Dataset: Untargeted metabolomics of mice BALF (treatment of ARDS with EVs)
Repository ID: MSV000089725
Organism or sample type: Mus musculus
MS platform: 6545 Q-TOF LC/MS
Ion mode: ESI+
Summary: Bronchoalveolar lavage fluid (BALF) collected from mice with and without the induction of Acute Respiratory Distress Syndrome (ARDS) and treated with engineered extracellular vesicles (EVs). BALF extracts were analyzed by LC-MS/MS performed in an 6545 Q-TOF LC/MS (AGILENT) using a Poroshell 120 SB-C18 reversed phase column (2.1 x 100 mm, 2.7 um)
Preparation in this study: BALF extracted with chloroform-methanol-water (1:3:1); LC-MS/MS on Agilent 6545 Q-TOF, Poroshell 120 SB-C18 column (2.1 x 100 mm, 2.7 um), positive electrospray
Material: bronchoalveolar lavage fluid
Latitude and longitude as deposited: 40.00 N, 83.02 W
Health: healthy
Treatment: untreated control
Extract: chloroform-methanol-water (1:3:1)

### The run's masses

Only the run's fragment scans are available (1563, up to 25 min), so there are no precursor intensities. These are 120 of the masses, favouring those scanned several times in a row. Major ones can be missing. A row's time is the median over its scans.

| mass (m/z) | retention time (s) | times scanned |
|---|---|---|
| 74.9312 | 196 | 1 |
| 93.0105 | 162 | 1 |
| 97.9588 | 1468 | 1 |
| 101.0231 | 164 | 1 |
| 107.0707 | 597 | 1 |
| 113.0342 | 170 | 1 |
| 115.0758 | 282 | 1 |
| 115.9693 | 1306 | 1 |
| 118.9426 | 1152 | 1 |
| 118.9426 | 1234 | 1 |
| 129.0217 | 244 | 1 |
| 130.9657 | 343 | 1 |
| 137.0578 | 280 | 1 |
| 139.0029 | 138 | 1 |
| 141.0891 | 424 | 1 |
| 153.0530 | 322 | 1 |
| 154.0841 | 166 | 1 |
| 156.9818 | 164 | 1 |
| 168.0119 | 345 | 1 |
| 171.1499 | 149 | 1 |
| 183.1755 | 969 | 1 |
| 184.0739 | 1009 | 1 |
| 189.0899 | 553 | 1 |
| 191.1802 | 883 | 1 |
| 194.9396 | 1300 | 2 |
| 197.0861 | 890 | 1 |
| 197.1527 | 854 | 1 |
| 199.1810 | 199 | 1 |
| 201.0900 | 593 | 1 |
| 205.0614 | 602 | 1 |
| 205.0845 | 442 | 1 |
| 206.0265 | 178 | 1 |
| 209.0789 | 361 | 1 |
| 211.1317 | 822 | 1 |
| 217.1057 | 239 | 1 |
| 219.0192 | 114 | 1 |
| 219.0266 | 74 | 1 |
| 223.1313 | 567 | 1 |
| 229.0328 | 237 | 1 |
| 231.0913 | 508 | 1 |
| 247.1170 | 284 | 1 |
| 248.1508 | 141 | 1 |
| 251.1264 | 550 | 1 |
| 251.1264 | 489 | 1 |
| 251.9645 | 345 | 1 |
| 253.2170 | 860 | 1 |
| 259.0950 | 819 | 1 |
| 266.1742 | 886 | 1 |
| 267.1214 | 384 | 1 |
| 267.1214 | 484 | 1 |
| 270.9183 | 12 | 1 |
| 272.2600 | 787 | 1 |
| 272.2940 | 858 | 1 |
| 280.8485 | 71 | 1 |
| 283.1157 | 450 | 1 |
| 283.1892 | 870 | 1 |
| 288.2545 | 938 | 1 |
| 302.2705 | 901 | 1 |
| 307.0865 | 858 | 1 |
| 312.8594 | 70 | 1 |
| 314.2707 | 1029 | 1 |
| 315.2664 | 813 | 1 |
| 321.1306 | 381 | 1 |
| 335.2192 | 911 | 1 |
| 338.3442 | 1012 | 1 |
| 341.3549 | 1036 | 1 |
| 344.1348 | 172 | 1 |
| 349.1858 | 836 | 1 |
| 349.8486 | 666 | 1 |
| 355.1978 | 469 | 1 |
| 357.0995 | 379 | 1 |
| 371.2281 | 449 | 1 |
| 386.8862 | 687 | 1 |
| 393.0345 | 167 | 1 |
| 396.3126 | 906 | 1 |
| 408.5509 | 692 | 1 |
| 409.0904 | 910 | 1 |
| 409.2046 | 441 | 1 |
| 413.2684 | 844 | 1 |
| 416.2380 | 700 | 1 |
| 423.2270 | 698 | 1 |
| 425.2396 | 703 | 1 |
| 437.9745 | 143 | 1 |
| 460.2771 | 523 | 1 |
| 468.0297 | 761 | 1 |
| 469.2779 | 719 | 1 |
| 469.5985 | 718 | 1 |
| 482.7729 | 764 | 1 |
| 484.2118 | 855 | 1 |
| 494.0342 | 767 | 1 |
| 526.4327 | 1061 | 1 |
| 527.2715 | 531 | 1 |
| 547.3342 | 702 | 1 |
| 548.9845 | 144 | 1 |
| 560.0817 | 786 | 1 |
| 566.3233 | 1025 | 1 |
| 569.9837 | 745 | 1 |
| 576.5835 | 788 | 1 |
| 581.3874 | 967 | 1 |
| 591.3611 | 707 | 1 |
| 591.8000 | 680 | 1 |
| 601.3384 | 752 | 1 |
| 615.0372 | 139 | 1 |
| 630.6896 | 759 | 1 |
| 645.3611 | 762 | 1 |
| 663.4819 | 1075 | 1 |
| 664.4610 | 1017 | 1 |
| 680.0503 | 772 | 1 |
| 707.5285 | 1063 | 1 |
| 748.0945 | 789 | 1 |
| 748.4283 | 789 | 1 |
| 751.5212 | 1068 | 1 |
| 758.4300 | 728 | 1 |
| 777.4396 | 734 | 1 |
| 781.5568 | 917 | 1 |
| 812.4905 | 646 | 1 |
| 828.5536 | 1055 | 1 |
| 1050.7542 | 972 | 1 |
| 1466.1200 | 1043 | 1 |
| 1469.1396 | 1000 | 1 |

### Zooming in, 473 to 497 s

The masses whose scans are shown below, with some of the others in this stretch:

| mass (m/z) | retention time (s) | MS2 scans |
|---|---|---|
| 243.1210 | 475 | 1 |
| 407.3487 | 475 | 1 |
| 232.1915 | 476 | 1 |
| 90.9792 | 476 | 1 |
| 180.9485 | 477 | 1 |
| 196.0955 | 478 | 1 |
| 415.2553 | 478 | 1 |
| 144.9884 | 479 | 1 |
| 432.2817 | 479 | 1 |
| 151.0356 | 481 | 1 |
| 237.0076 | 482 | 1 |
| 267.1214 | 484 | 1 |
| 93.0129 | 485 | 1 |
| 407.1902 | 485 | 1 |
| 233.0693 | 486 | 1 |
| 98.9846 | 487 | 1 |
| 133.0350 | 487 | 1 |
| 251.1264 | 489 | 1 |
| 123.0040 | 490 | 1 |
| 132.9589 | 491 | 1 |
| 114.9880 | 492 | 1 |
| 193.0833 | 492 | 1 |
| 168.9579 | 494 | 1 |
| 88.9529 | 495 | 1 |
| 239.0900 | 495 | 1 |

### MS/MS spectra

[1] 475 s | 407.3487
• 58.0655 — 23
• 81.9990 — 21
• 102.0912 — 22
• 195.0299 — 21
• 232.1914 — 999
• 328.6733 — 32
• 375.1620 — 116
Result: Tentative formulas, best first: C21H47N2O5+, score 0.12.

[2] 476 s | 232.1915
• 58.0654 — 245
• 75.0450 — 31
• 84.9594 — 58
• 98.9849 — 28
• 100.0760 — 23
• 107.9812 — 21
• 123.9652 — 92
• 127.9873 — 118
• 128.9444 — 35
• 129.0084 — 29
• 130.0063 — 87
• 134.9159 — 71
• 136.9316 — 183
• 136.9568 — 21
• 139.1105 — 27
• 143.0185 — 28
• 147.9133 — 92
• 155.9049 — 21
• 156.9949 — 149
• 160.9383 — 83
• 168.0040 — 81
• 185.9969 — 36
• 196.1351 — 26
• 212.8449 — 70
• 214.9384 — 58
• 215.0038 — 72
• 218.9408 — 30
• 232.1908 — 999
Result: Ion formula probably C12H26NO3+.

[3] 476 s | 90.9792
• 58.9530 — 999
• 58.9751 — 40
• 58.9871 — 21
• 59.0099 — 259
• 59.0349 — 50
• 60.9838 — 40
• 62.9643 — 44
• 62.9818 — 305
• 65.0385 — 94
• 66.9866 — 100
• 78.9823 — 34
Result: Likely inorganic or metal-containing ion. Estimated probability 0.80.

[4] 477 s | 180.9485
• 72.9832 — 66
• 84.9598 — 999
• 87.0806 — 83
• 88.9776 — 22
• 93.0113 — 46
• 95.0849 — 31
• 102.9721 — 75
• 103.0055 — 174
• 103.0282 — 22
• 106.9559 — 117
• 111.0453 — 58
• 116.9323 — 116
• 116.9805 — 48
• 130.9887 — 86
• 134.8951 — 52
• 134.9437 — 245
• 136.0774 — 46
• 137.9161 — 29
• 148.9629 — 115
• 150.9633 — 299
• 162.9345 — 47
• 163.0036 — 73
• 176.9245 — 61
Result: Likely inorganic or metal-containing ion. Estimated probability 0.80.

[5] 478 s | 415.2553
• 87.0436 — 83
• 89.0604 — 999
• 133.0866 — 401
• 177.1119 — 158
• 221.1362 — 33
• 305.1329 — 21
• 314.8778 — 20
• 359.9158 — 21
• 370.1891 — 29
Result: C18H38O10, [M+H]+: Nonaethylene glycol or an isomer (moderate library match). OCCOCCOCCOCCOCCOCCOCCOCCOCCO. Belongs to Organic oxygen compounds / Organooxygen compounds.
Assigned peaks:
  87.0436 = C4H7O2+
  89.0604 = C4H9O2+
  133.0866 = C6H13O3+
  177.1119 = C8H17O4+

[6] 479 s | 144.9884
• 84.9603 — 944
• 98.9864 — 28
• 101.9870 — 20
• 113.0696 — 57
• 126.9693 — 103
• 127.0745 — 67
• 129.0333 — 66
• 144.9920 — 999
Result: Likely inorganic or metal-containing ion. Estimated probability 0.80.

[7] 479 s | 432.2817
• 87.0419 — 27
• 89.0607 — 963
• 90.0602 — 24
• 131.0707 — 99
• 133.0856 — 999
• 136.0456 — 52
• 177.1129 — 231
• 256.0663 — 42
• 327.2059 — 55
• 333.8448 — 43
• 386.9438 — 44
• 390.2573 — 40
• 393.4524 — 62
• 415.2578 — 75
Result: Appears at about the same time as scan 5, and the two masses fit one molecule, C18H38O10, as [M+H]+ there and [M+NH4]+ here. [M+NH4]+ of C18H38O10, probably Nonaethylene glycol, OCCOCCOCCOCCOCCOCCOCCOCCOCCO. Estimated probability 0.86. Class: Organooxygen compounds.
Assigned peaks:
  89.0607 = C4H9O2+ (piece *CCOCCO)
  131.0707 = C6H11O3+
  133.0856 = C6H13O3+ (piece *CCOCCOCCO)
  177.1129 = C8H17O4+ (piece *CCOCCOCCOCCO)
Structure candidates for C18H38O10 [M+NH4]+, most likely first:
  Nonaethylene glycol, OCCOCCOCCOCCOCCOCCOCCOCCOCCO: 0.86
  something else: 0.14

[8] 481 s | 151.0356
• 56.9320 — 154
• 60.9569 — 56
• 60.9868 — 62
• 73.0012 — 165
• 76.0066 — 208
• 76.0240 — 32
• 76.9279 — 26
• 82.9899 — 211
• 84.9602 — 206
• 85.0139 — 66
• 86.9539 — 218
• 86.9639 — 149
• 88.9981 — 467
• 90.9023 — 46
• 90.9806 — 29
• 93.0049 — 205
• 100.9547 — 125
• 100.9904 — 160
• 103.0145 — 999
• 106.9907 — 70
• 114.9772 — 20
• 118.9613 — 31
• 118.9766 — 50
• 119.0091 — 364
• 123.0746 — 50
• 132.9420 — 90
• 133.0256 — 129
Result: Tentative formulas, best first: C3H7N2O5+, score 0.59. Top candidate: [M+H]+ of C3H6N2O5. Assuming C3H7N2O5+: fragments: 133.0256 C3H5N2O4+, 119.0091 C2H3N2O4+, 103.0145 C2H3N2O3+. Neutral losses: H2O to 133.0256, CH4O to 119.0091.

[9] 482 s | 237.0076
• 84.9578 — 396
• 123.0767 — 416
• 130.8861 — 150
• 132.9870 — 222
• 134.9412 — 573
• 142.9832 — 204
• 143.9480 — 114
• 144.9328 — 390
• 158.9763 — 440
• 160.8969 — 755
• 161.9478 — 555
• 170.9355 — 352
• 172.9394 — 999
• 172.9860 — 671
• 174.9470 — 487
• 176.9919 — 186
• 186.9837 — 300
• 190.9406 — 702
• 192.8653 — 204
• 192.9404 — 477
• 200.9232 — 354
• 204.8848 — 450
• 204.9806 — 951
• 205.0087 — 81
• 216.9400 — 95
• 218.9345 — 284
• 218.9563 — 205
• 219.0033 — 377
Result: Likely inorganic or metal-containing ion. Estimated probability 0.65.

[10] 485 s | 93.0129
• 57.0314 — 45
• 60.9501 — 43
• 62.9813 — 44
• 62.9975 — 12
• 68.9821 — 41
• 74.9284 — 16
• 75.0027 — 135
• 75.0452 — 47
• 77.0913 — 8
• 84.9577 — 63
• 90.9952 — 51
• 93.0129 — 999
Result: Neutral losses: H2O to 75.0027.

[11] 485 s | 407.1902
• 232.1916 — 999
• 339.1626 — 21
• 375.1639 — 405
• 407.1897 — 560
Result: Neutral losses: CH4O to 375.1639.

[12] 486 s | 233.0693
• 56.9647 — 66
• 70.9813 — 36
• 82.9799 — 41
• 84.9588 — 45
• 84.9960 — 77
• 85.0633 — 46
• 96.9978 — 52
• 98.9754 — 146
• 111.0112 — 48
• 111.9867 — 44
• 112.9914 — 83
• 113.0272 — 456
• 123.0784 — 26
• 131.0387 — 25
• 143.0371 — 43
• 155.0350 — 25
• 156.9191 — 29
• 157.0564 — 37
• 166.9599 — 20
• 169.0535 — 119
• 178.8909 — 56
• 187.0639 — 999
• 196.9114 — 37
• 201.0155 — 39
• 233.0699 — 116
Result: Probably not a sample metabolite as such: calcium adduct ion, CaC8H17O5+. Estimated probability 0.60.

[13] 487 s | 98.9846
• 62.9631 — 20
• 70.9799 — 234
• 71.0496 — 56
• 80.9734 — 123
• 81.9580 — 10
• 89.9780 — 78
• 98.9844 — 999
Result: Neutral losses: H2O to 80.9734.

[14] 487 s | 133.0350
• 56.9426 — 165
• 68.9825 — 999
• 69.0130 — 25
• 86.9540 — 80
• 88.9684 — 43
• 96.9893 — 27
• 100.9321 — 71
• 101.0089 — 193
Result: Probably not a sample metabolite as such: magnesium adduct ion, MgC3H9O4+. Estimated probability 0.74.

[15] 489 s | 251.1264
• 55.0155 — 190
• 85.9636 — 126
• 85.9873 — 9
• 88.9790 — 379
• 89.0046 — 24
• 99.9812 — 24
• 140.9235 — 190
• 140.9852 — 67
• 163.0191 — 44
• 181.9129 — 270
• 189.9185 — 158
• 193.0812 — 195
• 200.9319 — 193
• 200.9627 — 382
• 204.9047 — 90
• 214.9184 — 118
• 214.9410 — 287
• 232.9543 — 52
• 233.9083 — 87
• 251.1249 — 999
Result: Ion formula probably C12H20NaO4+. A better scan would help confirm this. Much of the strong signal is not assigned to this ion.

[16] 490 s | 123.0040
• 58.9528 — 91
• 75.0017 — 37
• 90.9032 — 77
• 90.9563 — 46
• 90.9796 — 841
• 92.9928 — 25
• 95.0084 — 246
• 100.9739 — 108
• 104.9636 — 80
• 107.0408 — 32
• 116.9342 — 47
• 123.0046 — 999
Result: Likely inorganic or metal-containing ion. Estimated probability 0.80.

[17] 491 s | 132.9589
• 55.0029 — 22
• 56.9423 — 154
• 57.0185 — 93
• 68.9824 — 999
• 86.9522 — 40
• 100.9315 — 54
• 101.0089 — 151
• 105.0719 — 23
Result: Likely inorganic or metal-containing ion. Estimated probability 0.80.

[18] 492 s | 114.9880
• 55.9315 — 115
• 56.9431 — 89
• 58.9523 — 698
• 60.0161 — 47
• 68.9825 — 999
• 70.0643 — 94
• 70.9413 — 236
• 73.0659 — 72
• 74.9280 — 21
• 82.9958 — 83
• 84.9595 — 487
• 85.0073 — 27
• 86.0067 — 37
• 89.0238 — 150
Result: Likely inorganic or metal-containing ion. A better scan would help confirm this. Estimated probability 0.78.

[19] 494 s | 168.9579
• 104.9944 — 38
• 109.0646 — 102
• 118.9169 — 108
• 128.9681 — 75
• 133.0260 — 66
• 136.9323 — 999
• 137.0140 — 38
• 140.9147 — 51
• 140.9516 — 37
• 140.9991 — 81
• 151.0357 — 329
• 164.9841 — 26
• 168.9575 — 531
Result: Likely inorganic or metal-containing ion. A better scan would help confirm this. Estimated probability 0.78.

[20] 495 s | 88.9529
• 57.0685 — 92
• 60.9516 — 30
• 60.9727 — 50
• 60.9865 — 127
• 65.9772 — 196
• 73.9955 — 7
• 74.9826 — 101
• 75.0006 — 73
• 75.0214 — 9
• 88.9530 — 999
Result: Likely inorganic or metal-containing ion. Estimated probability 0.80.

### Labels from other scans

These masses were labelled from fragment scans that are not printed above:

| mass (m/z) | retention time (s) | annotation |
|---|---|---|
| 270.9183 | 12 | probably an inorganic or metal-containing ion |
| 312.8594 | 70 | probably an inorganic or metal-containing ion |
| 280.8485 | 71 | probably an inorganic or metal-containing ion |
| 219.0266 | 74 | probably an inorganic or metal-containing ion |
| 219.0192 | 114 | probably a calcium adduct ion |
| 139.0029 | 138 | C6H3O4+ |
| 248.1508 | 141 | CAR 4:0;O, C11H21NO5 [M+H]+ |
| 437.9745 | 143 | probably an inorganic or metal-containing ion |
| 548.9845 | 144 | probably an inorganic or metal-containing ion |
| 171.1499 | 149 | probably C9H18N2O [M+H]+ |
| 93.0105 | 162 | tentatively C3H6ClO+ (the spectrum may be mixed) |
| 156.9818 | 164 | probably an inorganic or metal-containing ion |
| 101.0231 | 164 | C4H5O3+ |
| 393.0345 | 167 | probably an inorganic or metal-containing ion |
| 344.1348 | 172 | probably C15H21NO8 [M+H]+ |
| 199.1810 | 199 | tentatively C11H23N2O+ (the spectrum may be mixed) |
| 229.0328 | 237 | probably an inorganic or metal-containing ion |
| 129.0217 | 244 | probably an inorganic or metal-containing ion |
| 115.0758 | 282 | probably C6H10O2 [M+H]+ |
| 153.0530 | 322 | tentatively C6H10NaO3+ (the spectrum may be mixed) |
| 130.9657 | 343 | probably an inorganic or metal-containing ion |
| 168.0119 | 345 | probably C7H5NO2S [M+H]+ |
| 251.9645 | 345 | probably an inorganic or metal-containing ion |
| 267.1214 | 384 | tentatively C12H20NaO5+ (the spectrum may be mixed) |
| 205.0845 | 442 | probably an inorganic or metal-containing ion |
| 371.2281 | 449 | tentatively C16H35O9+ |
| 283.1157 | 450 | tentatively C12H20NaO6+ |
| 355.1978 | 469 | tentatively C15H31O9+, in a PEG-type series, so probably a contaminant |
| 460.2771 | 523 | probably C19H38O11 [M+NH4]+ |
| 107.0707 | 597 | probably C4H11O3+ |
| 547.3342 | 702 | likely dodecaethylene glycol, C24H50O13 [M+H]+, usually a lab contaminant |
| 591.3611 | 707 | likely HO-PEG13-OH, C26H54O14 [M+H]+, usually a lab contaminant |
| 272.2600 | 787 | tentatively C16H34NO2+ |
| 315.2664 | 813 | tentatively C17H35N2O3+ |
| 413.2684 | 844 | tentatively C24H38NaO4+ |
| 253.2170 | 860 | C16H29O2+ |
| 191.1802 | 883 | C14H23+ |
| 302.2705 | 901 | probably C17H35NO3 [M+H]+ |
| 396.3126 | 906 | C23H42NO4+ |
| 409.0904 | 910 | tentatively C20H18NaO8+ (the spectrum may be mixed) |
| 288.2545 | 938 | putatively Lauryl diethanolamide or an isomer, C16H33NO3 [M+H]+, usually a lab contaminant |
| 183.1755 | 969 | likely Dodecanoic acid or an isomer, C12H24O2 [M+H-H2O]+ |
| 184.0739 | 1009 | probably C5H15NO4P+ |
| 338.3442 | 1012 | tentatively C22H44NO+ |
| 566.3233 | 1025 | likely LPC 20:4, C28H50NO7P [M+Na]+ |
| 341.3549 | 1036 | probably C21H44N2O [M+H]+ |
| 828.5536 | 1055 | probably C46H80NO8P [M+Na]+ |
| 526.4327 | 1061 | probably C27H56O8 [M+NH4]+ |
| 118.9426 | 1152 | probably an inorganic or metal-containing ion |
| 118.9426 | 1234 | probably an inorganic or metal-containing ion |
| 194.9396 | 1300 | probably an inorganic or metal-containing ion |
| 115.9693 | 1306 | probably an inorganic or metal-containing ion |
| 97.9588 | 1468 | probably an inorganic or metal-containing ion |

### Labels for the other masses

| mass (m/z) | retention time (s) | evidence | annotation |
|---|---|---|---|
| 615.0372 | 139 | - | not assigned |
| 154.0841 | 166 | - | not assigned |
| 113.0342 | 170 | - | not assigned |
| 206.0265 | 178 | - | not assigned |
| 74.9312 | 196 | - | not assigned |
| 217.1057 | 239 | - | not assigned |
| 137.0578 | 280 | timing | probably [M+Na]+ of the molecule that gives 115.0758 (C6H10O2) |
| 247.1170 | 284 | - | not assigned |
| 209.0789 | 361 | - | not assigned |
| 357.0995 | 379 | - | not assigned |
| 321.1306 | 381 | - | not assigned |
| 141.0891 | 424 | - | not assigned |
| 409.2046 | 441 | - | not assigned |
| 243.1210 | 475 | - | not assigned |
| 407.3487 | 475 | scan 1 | not assigned |
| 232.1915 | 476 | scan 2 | tentatively C12H26NO3+ |
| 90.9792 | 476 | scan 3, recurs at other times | probably an inorganic or metal-containing ion (perhaps background, or a peak's tail) |
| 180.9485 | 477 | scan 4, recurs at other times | probably an inorganic or metal-containing ion (perhaps background, or a peak's tail) |
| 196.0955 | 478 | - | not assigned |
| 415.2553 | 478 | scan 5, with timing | probably [M+H]+ of the molecule that gives 432.2817 (likely Nonaethylene glycol), usually a lab contaminant |
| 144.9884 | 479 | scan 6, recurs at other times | probably an inorganic or metal-containing ion (perhaps background, or a peak's tail) |
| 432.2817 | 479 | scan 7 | likely Nonaethylene glycol, C18H38O10 [M+NH4]+, usually a lab contaminant |
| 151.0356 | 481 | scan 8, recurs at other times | not assigned (perhaps background, or a peak's tail) |
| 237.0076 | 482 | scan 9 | probably an inorganic or metal-containing ion |
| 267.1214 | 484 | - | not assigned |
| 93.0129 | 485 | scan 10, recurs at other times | not assigned (perhaps background, or a peak's tail) |
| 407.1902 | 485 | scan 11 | not assigned |
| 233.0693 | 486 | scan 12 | probably a calcium adduct ion |
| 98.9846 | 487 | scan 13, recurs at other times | not assigned (perhaps background, or a peak's tail) |
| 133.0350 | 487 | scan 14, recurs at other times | probably a magnesium adduct ion (perhaps background, or a peak's tail) |
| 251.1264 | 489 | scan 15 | tentatively C12H20NaO4+ (the spectrum may be mixed) |
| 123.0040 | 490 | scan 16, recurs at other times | probably an inorganic or metal-containing ion (perhaps background, or a peak's tail) |
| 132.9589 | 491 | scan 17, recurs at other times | probably an inorganic or metal-containing ion (perhaps background, or a peak's tail) |
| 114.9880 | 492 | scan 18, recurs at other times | probably an inorganic or metal-containing ion (perhaps background, or a peak's tail) |
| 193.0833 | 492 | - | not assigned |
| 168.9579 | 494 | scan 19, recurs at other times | probably an inorganic or metal-containing ion (perhaps background, or a peak's tail) |
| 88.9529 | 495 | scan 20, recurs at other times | probably an inorganic or metal-containing ion (perhaps background, or a peak's tail) |
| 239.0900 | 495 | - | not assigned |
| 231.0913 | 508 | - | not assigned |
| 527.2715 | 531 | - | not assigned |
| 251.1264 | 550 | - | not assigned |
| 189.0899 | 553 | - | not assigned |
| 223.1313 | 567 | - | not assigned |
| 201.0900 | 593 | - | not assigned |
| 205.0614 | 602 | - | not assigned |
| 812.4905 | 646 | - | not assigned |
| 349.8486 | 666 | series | likely an ethoxylated polymer, in a series 44.026 Da apart in neutral mass |
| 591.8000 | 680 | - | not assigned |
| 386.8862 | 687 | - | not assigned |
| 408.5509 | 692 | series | likely an ethoxylated polymer, in a series 44.026 Da apart in neutral mass |
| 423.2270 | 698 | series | likely an ethoxylated polymer, in a series 44.026 Da apart in neutral mass |
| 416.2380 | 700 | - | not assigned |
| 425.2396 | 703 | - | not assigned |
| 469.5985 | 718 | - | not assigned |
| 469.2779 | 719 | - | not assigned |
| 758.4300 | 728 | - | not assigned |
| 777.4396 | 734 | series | likely an ethoxylated polymer, in a series 44.026 Da apart in neutral mass |
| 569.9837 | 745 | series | likely an ethoxylated polymer, in a series 44.026 Da apart in neutral mass |
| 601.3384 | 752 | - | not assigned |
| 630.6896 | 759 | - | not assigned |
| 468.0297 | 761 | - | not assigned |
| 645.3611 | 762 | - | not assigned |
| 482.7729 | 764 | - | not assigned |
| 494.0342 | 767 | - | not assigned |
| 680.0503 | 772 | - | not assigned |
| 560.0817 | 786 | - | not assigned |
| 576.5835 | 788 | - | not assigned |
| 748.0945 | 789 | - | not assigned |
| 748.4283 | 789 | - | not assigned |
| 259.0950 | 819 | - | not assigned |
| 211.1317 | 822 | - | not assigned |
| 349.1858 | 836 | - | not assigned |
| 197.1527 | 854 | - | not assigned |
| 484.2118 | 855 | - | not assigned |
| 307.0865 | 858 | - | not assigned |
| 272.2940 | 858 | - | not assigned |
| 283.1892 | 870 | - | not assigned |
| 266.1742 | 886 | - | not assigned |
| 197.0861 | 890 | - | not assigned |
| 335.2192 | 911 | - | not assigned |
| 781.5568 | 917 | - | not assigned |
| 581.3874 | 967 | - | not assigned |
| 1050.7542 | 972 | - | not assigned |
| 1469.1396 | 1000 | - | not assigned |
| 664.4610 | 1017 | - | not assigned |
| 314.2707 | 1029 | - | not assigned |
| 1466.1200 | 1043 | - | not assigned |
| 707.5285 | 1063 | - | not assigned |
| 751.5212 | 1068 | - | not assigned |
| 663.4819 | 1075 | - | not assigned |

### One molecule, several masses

- At 282 s, 2 masses probably come from one molecule, C6H10O2: 115.0758 [M+H]+ and 137.0578 [M+Na]+.
- At 479 s, 2 masses probably come from one molecule, likely Nonaethylene glycol (C18H38O10), usually a lab contaminant: 432.2817 [M+NH4]+ and 415.2553 [M+H]+.